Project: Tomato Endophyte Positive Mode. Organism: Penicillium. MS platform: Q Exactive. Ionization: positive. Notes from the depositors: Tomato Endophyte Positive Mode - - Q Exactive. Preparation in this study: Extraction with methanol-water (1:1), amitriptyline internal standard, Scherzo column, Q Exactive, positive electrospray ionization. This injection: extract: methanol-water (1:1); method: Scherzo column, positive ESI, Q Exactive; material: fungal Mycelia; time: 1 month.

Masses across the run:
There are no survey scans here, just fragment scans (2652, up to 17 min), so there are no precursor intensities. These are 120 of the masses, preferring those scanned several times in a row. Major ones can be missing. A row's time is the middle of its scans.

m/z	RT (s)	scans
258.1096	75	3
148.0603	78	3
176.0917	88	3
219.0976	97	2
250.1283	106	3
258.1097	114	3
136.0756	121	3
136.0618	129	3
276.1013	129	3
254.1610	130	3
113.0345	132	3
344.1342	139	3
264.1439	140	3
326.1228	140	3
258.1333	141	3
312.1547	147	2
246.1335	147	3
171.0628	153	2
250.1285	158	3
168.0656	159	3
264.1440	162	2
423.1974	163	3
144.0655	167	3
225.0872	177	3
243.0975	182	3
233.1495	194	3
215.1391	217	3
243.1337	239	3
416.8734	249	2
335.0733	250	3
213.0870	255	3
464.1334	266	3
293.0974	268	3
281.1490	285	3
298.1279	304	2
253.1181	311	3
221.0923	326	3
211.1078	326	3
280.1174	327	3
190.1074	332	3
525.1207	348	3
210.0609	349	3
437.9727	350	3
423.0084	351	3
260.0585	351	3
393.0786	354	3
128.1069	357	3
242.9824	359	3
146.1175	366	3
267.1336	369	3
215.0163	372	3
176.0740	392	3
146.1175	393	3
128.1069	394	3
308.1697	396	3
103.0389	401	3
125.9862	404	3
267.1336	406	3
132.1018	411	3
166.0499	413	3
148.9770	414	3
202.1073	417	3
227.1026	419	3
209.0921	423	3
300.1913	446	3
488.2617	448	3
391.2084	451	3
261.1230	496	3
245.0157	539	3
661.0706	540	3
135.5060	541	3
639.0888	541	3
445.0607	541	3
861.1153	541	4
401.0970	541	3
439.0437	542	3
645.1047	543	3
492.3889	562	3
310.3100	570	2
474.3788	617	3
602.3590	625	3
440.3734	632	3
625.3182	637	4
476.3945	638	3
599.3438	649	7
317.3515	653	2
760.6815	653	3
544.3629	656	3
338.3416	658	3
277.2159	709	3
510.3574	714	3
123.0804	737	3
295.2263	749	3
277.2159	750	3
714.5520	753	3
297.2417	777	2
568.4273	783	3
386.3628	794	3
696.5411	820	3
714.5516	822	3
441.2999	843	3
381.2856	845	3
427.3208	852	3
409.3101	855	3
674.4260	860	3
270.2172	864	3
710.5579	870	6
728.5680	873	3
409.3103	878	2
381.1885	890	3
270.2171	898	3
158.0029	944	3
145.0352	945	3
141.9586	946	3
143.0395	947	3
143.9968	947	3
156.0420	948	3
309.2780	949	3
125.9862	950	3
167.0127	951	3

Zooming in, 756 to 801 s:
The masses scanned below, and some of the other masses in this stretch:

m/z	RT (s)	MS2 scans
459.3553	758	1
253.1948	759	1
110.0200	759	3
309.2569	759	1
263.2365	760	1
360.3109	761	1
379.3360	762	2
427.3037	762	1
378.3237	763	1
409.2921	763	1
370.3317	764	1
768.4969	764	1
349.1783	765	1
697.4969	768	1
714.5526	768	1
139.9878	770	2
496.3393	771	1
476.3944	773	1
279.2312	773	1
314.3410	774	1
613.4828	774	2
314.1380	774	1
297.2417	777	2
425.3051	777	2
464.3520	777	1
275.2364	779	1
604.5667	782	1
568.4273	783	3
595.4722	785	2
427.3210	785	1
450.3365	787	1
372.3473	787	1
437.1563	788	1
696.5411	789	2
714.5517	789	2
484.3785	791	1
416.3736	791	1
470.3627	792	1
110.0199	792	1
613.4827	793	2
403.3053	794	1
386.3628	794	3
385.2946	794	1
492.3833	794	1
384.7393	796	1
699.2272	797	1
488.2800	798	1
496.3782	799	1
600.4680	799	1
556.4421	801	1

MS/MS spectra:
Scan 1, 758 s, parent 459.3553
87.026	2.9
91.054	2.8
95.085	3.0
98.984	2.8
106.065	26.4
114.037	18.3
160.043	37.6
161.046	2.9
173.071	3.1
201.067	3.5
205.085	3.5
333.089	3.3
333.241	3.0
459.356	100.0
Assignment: Small ions: 106.065 C7H8N+, 95.085 C7H11+, 91.054 C7H7+. No confident formula. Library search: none.

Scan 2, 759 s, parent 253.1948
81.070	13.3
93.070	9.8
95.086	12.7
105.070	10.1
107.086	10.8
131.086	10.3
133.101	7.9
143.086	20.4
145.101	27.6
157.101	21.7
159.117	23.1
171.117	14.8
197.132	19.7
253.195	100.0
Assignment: The ion is C19H25+. Estimated probability 1.00.
Fragment ions: 253.195 C19H25+ precursor; 197.132 C15H17+ (C4H8 lost); 171.117 C13H15+ (C6H10 lost); 159.117 C12H15+ (C7H10 lost); 157.101 C12H13+ (C7H12 lost); 145.101 C11H13+ (C8H12 lost); 143.086 C11H11+ (C8H14 lost); 133.101 C10H13+ (C9H12 lost); 131.086 C10H11+ (C9H14 lost); 107.086 C8H11+ (C11H14 lost); 105.070 C8H9+ (C11H16 lost); 95.086 C7H11+ (C12H14 lost); 93.070 C7H9+ (C12H16 lost); 81.070 C6H9+ (C13H16 lost)

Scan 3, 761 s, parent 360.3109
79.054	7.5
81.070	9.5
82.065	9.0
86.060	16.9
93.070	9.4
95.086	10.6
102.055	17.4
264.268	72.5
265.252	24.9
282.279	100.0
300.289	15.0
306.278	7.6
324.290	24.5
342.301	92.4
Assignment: Lipid Cer 20:0;O3 (C20H41NO4, [M+H]+), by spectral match. Only the total of carbons and double bonds is known.
Fragment ions: 342.301 C20H40NO3+ (H2O lost); 324.290 C20H38NO2+ (2 H2O lost); 306.278 C20H36NO+ (3 H2O lost); 300.289 C18H38NO2+ (C2H4O2 lost); 282.279 C18H36NO+ (C2H6O3 lost); 265.252 C18H33O+; 264.268 C18H34N+; 102.055 C4H8NO2+; 95.086 C7H11+; 93.070 C7H9+; 86.060 C4H8NO+; 82.065 C5H8N+; 81.070 C6H9+; 79.054 C6H7+

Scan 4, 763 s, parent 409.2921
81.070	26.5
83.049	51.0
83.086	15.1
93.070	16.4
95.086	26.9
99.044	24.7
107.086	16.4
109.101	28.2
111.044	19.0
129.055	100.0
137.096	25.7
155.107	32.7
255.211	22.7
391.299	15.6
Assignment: Small ions: 155.107 C9H15O2+, 137.096 C9H13O+, 129.055 C6H9O3+, 111.044 C6H7O2+, 109.101 C8H13+, 107.086 C8H11+, 99.044 C5H7O2+, 95.086 C7H11+, 93.070 C7H9+, 83.086 C6H11+, 83.049 C5H7O+, 81.070 C6H9+. Tentative formulas, best first: C22H42NaO5+, score 0.10. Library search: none.

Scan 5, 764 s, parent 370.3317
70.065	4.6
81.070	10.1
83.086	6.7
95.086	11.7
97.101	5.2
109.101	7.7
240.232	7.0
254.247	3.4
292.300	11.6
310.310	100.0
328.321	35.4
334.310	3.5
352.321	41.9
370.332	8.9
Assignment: Tentatively the lipid Cer 22:1;O2 (C22H43NO3, [M+H]+). Estimated probability 0.60.
Fragment ions: 370.332 C22H44NO3+ precursor; 352.321 C22H42NO2+ (H2O lost); 328.321 C20H42NO2+ (C2H2O lost); 310.310 C20H40NO+ (C2H4O2 lost); 292.300 C20H38N+ (C2H6O3 lost); 240.232 C15H30NO+ (C7H14O2 lost); 109.101 C8H13+; 97.101 C7H13+; 95.086 C7H11+; 83.086 C6H11+; 81.070 C6H9+; 70.065 C4H8N+

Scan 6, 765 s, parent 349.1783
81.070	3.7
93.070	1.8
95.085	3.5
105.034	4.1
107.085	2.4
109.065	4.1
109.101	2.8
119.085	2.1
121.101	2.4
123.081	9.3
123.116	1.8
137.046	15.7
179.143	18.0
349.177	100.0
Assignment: Small ions: 137.046 C5H5N4O+, 123.116 C9H15+, 123.081 C8H11O+, 121.101 C9H13+, 119.085 C9H11+, 109.101 C8H13+, 109.065 C7H9O+, 107.085 C8H11+, 95.085 C7H11+, 93.070 C7H9+, 81.070 C6H9+. No confident formula. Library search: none.

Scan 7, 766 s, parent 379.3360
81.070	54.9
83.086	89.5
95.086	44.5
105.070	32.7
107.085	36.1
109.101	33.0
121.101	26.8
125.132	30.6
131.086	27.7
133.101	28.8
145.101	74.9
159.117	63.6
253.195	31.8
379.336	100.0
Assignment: The ion is C28H43+. Estimated probability 0.92. Likely class: Steroids and steroid derivatives.
Fragment ions: 379.336 C28H43+ precursor; 253.195 C19H25+ (C9H18 lost); 159.117 C12H15+; 145.101 C11H13+; 133.101 C10H13+; 131.086 C10H11+; 125.132 C9H17+; 121.101 C9H13+; 109.101 C8H13+; 107.085 C8H11+; 105.070 C8H9+; 95.086 C7H11+; 83.086 C6H11+; 81.070 C6H9+

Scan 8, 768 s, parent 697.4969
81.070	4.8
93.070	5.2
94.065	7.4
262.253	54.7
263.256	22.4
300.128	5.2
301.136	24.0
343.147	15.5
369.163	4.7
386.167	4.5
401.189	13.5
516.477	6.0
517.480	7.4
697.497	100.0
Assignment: Small ions: 94.065 C6H8N+, 93.070 C7H9+, 81.070 C6H9+. No confident formula. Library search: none.

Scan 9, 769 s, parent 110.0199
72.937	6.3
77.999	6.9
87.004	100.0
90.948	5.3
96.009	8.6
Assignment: Likely inorganic or metal-containing ion. Estimated probability 0.92.

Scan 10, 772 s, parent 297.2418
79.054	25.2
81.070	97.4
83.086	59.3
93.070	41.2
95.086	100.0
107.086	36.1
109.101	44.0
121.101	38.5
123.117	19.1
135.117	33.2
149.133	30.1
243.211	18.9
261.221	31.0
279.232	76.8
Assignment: The ion is C18H33O3+. Estimated probability 1.00.
Fragment ions: 279.232 C18H31O2+ (H2O lost); 261.221 C18H29O+ (2 H2O lost); 243.211 C18H27+ (3 H2O lost); 149.133 C11H17+ (C7H16O3 lost); 135.117 C10H15+ (C8H18O3 lost); 123.117 C9H15+ (C9H18O3 lost); 121.101 C9H13+ (C9H20O3 lost); 109.101 C8H13+ (C10H20O3 lost); 107.086 C8H11+ (C10H22O3 lost); 95.086 C7H11+; 93.070 C7H9+; 83.086 C6H11+; 81.070 C6H9+; 79.054 C6H7+

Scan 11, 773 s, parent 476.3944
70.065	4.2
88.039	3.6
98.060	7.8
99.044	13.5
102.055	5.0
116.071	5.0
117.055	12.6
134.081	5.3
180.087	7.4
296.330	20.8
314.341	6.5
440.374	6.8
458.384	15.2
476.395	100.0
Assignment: Best ion formula, uncertain: C26H54NO6+. Estimated probability 0.88.
Fragment ions: 476.395 C26H54NO6+ precursor; 458.384 C26H52NO5+ (H2O lost); 440.374 C26H50NO4+ (2 H2O lost); 314.341 C20H44NO+ (C6H10O5 lost); 296.330 C20H42N+ (C6H12O6 lost); 180.087 C6H14NO5+; 134.081 C5H12NO3+; 117.055 C5H9O3+; 116.071 C5H10NO2+; 102.055 C4H8NO2+; 99.044 C5H7O2+; 98.060 C5H8NO+; 88.039 C3H6NO2+; 70.065 C4H8N+

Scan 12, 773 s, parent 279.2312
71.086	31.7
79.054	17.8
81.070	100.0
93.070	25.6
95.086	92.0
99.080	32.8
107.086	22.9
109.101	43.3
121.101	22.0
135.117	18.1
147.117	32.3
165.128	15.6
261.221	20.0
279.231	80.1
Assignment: The ion is C18H31O2+. Estimated probability 1.00. Likely class: Fatty Acyls.
Fragment ions: 279.231 C18H31O2+ precursor; 261.221 C18H29O+ (H2O lost); 165.128 C11H17O+ (C7H14O lost); 147.117 C11H15+ (C7H16O2 lost); 135.117 C10H15+ (C8H16O2 lost); 121.101 C9H13+ (C9H18O2 lost); 109.101 C8H13+ (C10H18O2 lost); 107.086 C8H11+ (C10H20O2 lost); 99.080 C6H11O+ (C12H20O lost); 95.086 C7H11+ (C11H20O2 lost); 93.070 C7H9+ (C11H22O2 lost); 81.070 C6H9+ (C12H22O2 lost); 79.054 C6H7+; 71.086 C5H11+

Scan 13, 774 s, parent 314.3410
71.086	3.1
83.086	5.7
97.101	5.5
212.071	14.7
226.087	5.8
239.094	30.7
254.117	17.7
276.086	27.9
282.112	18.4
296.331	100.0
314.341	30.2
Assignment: Tentatively the lipid SPB 20:0;O (C20H43NO, [M+H]+).

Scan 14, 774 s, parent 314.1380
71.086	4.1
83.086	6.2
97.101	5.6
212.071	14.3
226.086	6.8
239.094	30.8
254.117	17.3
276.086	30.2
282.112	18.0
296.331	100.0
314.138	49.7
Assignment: Best ion formula, uncertain: C18H20NO4+. A better scan would help confirm this.

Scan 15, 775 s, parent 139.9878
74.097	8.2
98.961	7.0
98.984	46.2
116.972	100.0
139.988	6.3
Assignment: Likely inorganic or metal-containing ion. Estimated probability 0.80.

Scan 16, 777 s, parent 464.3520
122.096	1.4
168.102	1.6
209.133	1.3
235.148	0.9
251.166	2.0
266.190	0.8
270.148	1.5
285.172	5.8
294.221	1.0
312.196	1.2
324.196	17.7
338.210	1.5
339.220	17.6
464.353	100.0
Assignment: Tentative formulas, best first: C31H46NO2+, score 0.82. If C31H46NO2+: assigned ions: 338.210 C22H28NO2+, 324.196 C21H26NO2+, 312.196 C20H26NO2+, 294.221 C21H28N+, 270.148 C17H20NO2+, 266.190 C19H24N+, 235.148 C18H19+, 209.133 C16H17+, 168.102 C9H14NO2+, 122.096 C8H12N+. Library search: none.

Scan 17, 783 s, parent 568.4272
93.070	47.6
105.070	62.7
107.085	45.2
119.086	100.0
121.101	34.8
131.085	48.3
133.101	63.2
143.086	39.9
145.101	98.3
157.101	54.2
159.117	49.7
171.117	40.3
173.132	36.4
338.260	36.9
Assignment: Small ions: 173.132 C13H17+, 171.117 C13H15+, 159.117 C12H15+, 157.101 C12H13+, 145.101 C11H13+, 143.086 C11H11+, 133.101 C10H13+, 131.085 C10H11+, 121.101 C9H13+, 119.086 C9H11+, 107.085 C8H11+, 105.070 C8H9+, 93.070 C7H9+. Tentative formulas, best first: C36H59NO2P+, score 0.15. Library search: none.

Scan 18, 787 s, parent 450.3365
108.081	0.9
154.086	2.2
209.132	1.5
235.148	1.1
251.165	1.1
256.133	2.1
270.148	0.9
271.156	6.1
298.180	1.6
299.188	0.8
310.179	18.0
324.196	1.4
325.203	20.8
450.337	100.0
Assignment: Tentative formulas, best first: C30H44NO2+, score 0.88. If C30H44NO2+: assigned ions: 324.196 C21H26NO2+, 310.179 C20H24NO2+, 298.180 C19H24NO2+, 270.148 C17H20NO2+, 256.133 C16H18NO2+, 235.148 C18H19+, 209.132 C16H17+, 154.086 C8H12NO2+, 108.081 C7H10N+. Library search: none.

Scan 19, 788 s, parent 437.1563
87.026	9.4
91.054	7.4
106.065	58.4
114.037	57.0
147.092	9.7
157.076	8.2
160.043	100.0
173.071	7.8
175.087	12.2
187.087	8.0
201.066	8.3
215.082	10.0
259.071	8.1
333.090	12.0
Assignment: Tentative formulas, best first: C21H29N2O4S2+, score 0.69. If right, neutral C21H28N2O4S2, [M+H]+. If C21H29N2O4S2+: fragments: 333.090 C16H17N2O4S+, 259.071 C13H11N2O4+, 215.082 C12H11N2O2+, 201.066 C11H9N2O2+, 187.087 C11H11N2O+, 175.087 C10H11N2O+, 173.071 C10H9N2O+, 160.043 C6H10NO2S+, 157.076 C10H9N2+, 147.092 C9H11N2+, 114.037 C5H8NS+, 106.065 C7H8N+, 91.054 C7H7+, 87.026 C4H7S+. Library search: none.

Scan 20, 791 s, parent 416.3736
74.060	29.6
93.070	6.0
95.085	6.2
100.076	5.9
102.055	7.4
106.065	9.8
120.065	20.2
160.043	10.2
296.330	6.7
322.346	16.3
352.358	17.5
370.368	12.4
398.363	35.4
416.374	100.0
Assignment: Ion C24H50NO4+, likely [M+H]+ of C24H49NO4; structure open. Estimated probability 0.95.
Candidates for C24H49NO4 [M+H]+, with the chance of each: CCCCCCCCCCCCCCCCCCC(O)CNC(C(=O)O)C(C)O (in silico) (0.14); not listed (0.86)
Fragment ions: 416.374 C24H50NO4+ precursor; 398.363 C24H48NO3+ (H2O lost); 370.368 C23H48NO2+ (CH2O2 lost); 352.358 C23H46NO+ (CH2O2 + H2O lost); 322.346 C22H44N+ (C2H6O4 lost); 296.330 C20H42N+ (C4H8O4 lost); 120.065 C4H10NO3+; 106.065 C7H8N+; 102.055 C4H8NO2+; 100.076 C5H10NO+; 95.085 C7H11+; 93.070 C7H9+; 74.060 C3H8NO+

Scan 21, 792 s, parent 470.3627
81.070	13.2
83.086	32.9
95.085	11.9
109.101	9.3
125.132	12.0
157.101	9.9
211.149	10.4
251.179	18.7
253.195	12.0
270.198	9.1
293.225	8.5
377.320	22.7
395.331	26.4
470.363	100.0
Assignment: Formula only (level 4): ion C30H48NO3+; adduct uncertain.
Fragment ions: 470.363 C30H48NO3+ precursor; 395.331 C28H43O+ (C2H5NO2 lost); 377.320 C28H41+ (C2H7NO3 lost); 293.225 C22H29+ (C8H19NO3 lost); 270.198 C19H26O+•; 253.195 C19H25+; 251.179 C19H23+; 211.149 C16H19+; 157.101 C12H13+; 125.132 C9H17+; 109.101 C8H13+; 95.085 C7H11+; 83.086 C6H11+; 81.070 C6H9+

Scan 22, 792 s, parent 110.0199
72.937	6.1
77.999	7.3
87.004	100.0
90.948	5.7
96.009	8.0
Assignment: Likely inorganic or metal-containing ion. Estimated probability 0.92.

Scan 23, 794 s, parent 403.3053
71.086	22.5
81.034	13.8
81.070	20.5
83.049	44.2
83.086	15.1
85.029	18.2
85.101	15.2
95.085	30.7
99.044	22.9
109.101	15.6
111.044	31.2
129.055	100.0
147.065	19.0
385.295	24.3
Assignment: Ion C22H43O6+, likely [M+H]+ of C22H42O6; structure open. Estimated probability 0.72.
Candidates, with the chance of each: Span 40, CCCCCCCCCCCCCCCC(=O)OCC(O)C1OCC(O)C1O as [M+H]+ (0.28); CCCCCCCCCCCCCCCC(=O)OC(CO)C(O)C(O)C(O)CO as [M+H-H2O]+ (0.18); CCCCCCCCCCCCCCCC(=O)OC(C(O)CO)C(O)C(O)CO as [M+H-H2O]+ (0.18); 2,3,4,5,6-pentahydroxyhexyl hexadecanoate, CCCCCCCCCCCCCCCC(=O)OCC(O)C(O)C(O)C(O)CO as [M+H-H2O]+ (0.10); not listed (0.26)
Fragment ions: 385.295 C22H41O5+ (H2O lost); 147.065 C6H11O4+; 129.055 C6H9O3+; 111.044 C6H7O2+; 109.101 C8H13+; 99.044 C5H7O2+; 95.085 C7H11+; 85.101 C6H13+; 85.029 C4H5O2+; 83.086 C6H11+; 83.049 C5H7O+; 81.070 C6H9+; 81.034 C5H5O+; 71.086 C5H11+

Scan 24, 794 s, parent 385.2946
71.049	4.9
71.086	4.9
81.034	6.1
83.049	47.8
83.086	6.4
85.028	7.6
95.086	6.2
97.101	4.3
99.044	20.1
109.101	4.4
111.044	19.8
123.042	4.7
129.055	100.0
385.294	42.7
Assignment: Comes out with scan 23, and the two masses fit one molecule, C22H42O6, as [M+H]+ there and [M+H-H2O]+ here. [M+H-H2O]+ of C22H42O6; a weak lead is Span 40, CCCCCCCCCCCCCCCC(=O)OCC(O)C1OCC(O)C1O or something close to it. Estimated probability 0.55.
Fragment ions: 385.294 C22H41O5+ precursor; 129.055 C6H9O3+; 111.044 C6H7O2+; 109.101 C8H13+; 99.044 C5H7O2+; 97.101 C7H13+; 95.086 C7H11+; 85.028 C4H5O2+; 83.086 C6H11+; 83.049 C5H7O+; 81.034 C5H5O+; 71.086 C5H11+; 71.049 C4H7O+

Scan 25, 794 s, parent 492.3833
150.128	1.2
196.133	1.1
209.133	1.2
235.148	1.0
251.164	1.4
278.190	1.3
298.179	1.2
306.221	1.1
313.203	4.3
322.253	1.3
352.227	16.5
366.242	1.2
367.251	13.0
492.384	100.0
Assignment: Best ion formula, uncertain: C33H50NO2+. Estimated probability 0.53.
Fragment ions: 492.384 C33H50NO2+ precursor; 367.251 C24H33NO2+•; 366.242 C24H32NO2+ (C9H18 lost); 352.227 C23H30NO2+ (C10H20 lost); 322.253 C23H32N+ (C10H18O2 lost); 313.203 C20H27NO2+•; 306.221 C22H28N+ (C11H22O2 lost); 298.179 C19H24NO2+ (C14H26 lost); 278.190 C20H24N+; 235.148 C18H19+; 209.133 C16H17+; 196.133 C11H18NO2+; 150.128 C10H16N+

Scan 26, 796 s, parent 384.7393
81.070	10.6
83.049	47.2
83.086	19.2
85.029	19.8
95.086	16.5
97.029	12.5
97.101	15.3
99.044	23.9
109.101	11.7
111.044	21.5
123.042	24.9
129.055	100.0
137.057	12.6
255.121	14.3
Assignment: Small ions: 129.055 C6H9O3+, 111.044 C6H7O2+, 109.101 C8H13+, 99.044 C5H7O2+, 97.101 C7H13+, 97.029 C5H5O2+, 95.086 C7H11+, 85.029 C4H5O2+, 83.086 C6H11+, 83.049 C5H7O+, 81.070 C6H9+. No confident formula. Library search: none.

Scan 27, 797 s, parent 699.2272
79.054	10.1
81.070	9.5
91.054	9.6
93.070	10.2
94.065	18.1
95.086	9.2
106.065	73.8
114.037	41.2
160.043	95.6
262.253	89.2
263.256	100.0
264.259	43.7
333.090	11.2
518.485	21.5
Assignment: The ion is C32H39N6O8S2+. Estimated probability 1.00.
Candidates, with the chance of each: Ampicillin, CC1(C)SC2C(NC(=O)C(N)c3ccccc3)C(=O)N2C1C(=O)O as [2M+H]+ (0.28); CC1(C)SC(C(NC(=O)C(N)c2ccccc2)C(=O)NC(C(=O)NC2C(=O)N3C2SC(C)(C)C3C(=O)O)c2ccccc2)NC1C(=O)O as [M+H]+ (0.24); CC1(C)SC(C2NC(=O)C(c3ccccc3)NC2=O)NC1C(=O)O as [2M+H]+ (0.03); not listed (0.45)
Fragment ions: 262.253 C18H32N+; 160.043 C6H10NO2S+; 114.037 C5H8NS+; 106.065 C7H8N+; 95.086 C7H11+; 94.065 C6H8N+; 93.070 C7H9+; 91.054 C7H7+; 81.070 C6H9+; 79.054 C6H7+

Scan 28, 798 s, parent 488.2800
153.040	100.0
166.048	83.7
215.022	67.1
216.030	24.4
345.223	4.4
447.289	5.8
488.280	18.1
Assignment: Ion C26H43NNaO4S+, likely [M+Na]+ of C26H43NO4S; structure open. Estimated probability 0.98.
Candidates for C26H43NO4S [M+Na]+, with the chance of each: COC(=O)C(CS(=O)CC=C(C)CCC=C(C)CCC=C(C)CCC=C(C)C)NC(C)=O (in silico) (0.18); not listed (0.82)
Fragment ions: 488.280 C26H43NNaO4S+ precursor; 345.223 C20H34NaOS+ (C6H9NO3 lost); 216.030 C6H11NNaO4S+; 166.048 C6H9NNaO3+

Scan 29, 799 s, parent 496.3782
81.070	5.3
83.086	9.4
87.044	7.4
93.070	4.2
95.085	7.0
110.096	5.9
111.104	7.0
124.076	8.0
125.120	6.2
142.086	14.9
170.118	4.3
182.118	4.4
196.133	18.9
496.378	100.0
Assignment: Best ion formula, uncertain: C32H50NO3+. Estimated probability 0.70.
Fragment ions: 496.378 C32H50NO3+ precursor; 196.133 C11H18NO2+; 182.118 C10H16NO2+; 170.118 C9H16NO2+; 142.086 C7H12NO2+; 124.076 C7H10NO+; 110.096 C7H12N+; 95.085 C7H11+; 93.070 C7H9+; 87.044 C4H7O2+; 83.086 C6H11+; 81.070 C6H9+

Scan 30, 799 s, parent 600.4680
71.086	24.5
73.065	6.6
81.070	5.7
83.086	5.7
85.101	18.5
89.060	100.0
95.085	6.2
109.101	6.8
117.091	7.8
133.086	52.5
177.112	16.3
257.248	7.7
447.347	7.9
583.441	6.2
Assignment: Level 3: C30H62O10 | [M+NH4]+ | Polidocanol or isomer | O(CCOCCOCCOCCOCCO)CCOCCOCCOCCOCCCCCCCCCCCC Chain, branch and double-bond positions are not determined. (Organic oxygen compounds / Organooxygen compounds).
Fragment ions: 583.441 C30H63O10+ (NH3 lost); 257.248 C16H33O2+; 177.112 C8H17O4+; 133.086 C6H13O3+; 117.091 C6H13O2+; 89.060 C4H9O2+; 85.101 C6H13+; 73.065 C4H9O+; 71.086 C5H11+

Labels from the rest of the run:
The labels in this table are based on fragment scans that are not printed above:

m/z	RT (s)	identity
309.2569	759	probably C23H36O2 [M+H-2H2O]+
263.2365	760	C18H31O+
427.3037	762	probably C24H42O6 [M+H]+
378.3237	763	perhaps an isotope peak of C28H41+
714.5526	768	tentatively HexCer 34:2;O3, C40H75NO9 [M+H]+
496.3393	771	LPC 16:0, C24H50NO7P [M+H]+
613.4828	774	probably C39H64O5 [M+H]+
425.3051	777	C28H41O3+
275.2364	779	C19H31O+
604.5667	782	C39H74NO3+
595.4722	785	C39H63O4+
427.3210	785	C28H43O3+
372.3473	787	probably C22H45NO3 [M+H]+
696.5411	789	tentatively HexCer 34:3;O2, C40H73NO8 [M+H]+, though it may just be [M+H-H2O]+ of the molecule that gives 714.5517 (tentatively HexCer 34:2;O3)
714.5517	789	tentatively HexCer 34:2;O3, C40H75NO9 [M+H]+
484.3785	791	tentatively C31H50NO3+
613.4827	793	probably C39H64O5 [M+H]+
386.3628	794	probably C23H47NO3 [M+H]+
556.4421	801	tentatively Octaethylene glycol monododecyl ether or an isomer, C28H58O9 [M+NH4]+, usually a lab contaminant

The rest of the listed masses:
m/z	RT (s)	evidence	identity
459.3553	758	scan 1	not assigned
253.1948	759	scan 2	C19H25+
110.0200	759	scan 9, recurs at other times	probably an inorganic or metal-containing ion (perhaps background, or a peak's tail)
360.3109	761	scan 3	putatively Cer 20:0;O3, C20H41NO4 [M+H]+
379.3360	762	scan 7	C28H43+
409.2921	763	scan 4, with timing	probably [M+H-H2O]+ of the molecule that gives 427.3037 (C24H42O6)
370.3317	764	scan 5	tentatively Cer 22:1;O2, C22H43NO3 [M+H]+
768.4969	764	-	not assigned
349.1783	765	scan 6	not assigned
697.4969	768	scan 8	not assigned
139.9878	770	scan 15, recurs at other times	probably an inorganic or metal-containing ion (perhaps background, or a peak's tail)
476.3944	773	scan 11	tentatively C26H54NO6+
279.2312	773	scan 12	C18H31O2+
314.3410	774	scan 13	tentatively SPB 20:0;O, C20H43NO [M+H]+
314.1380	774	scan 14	tentatively C18H20NO4+
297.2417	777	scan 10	C18H33O3+
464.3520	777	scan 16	not assigned
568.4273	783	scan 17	not assigned
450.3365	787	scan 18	not assigned
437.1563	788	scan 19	not assigned
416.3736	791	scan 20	probably C24H49NO4 [M+H]+
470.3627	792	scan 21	C30H48NO3+
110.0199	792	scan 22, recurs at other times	probably an inorganic or metal-containing ion (perhaps background, or a peak's tail)
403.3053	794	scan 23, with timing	probably [M+H]+ of the molecule that gives 385.2946 (tentatively Span 40 or an isomer), usually a lab contaminant
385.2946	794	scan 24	tentatively Span 40 or an isomer, C22H42O6 [M+H-H2O]+, usually a lab contaminant
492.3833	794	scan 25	tentatively C33H50NO2+
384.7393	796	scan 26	not assigned
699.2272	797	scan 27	C32H39N6O8S2+
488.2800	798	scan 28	probably C26H43NO4S [M+Na]+
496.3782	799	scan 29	tentatively C32H50NO3+
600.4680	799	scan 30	tentatively Polidocanol or an isomer, C30H62O10 [M+NH4]+, usually a lab contaminant

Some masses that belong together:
- At 762 s, 2 masses probably come from one molecule, C24H42O6: 427.3037 [M+H]+ and 409.2921 [M+H-H2O]+.
- At 794 s, 2 masses probably come from one molecule, tentatively Span 40 or an isomer (C22H42O6), usually a lab contaminant: 385.2946 [M+H-H2O]+ and 403.3053 [M+H]+.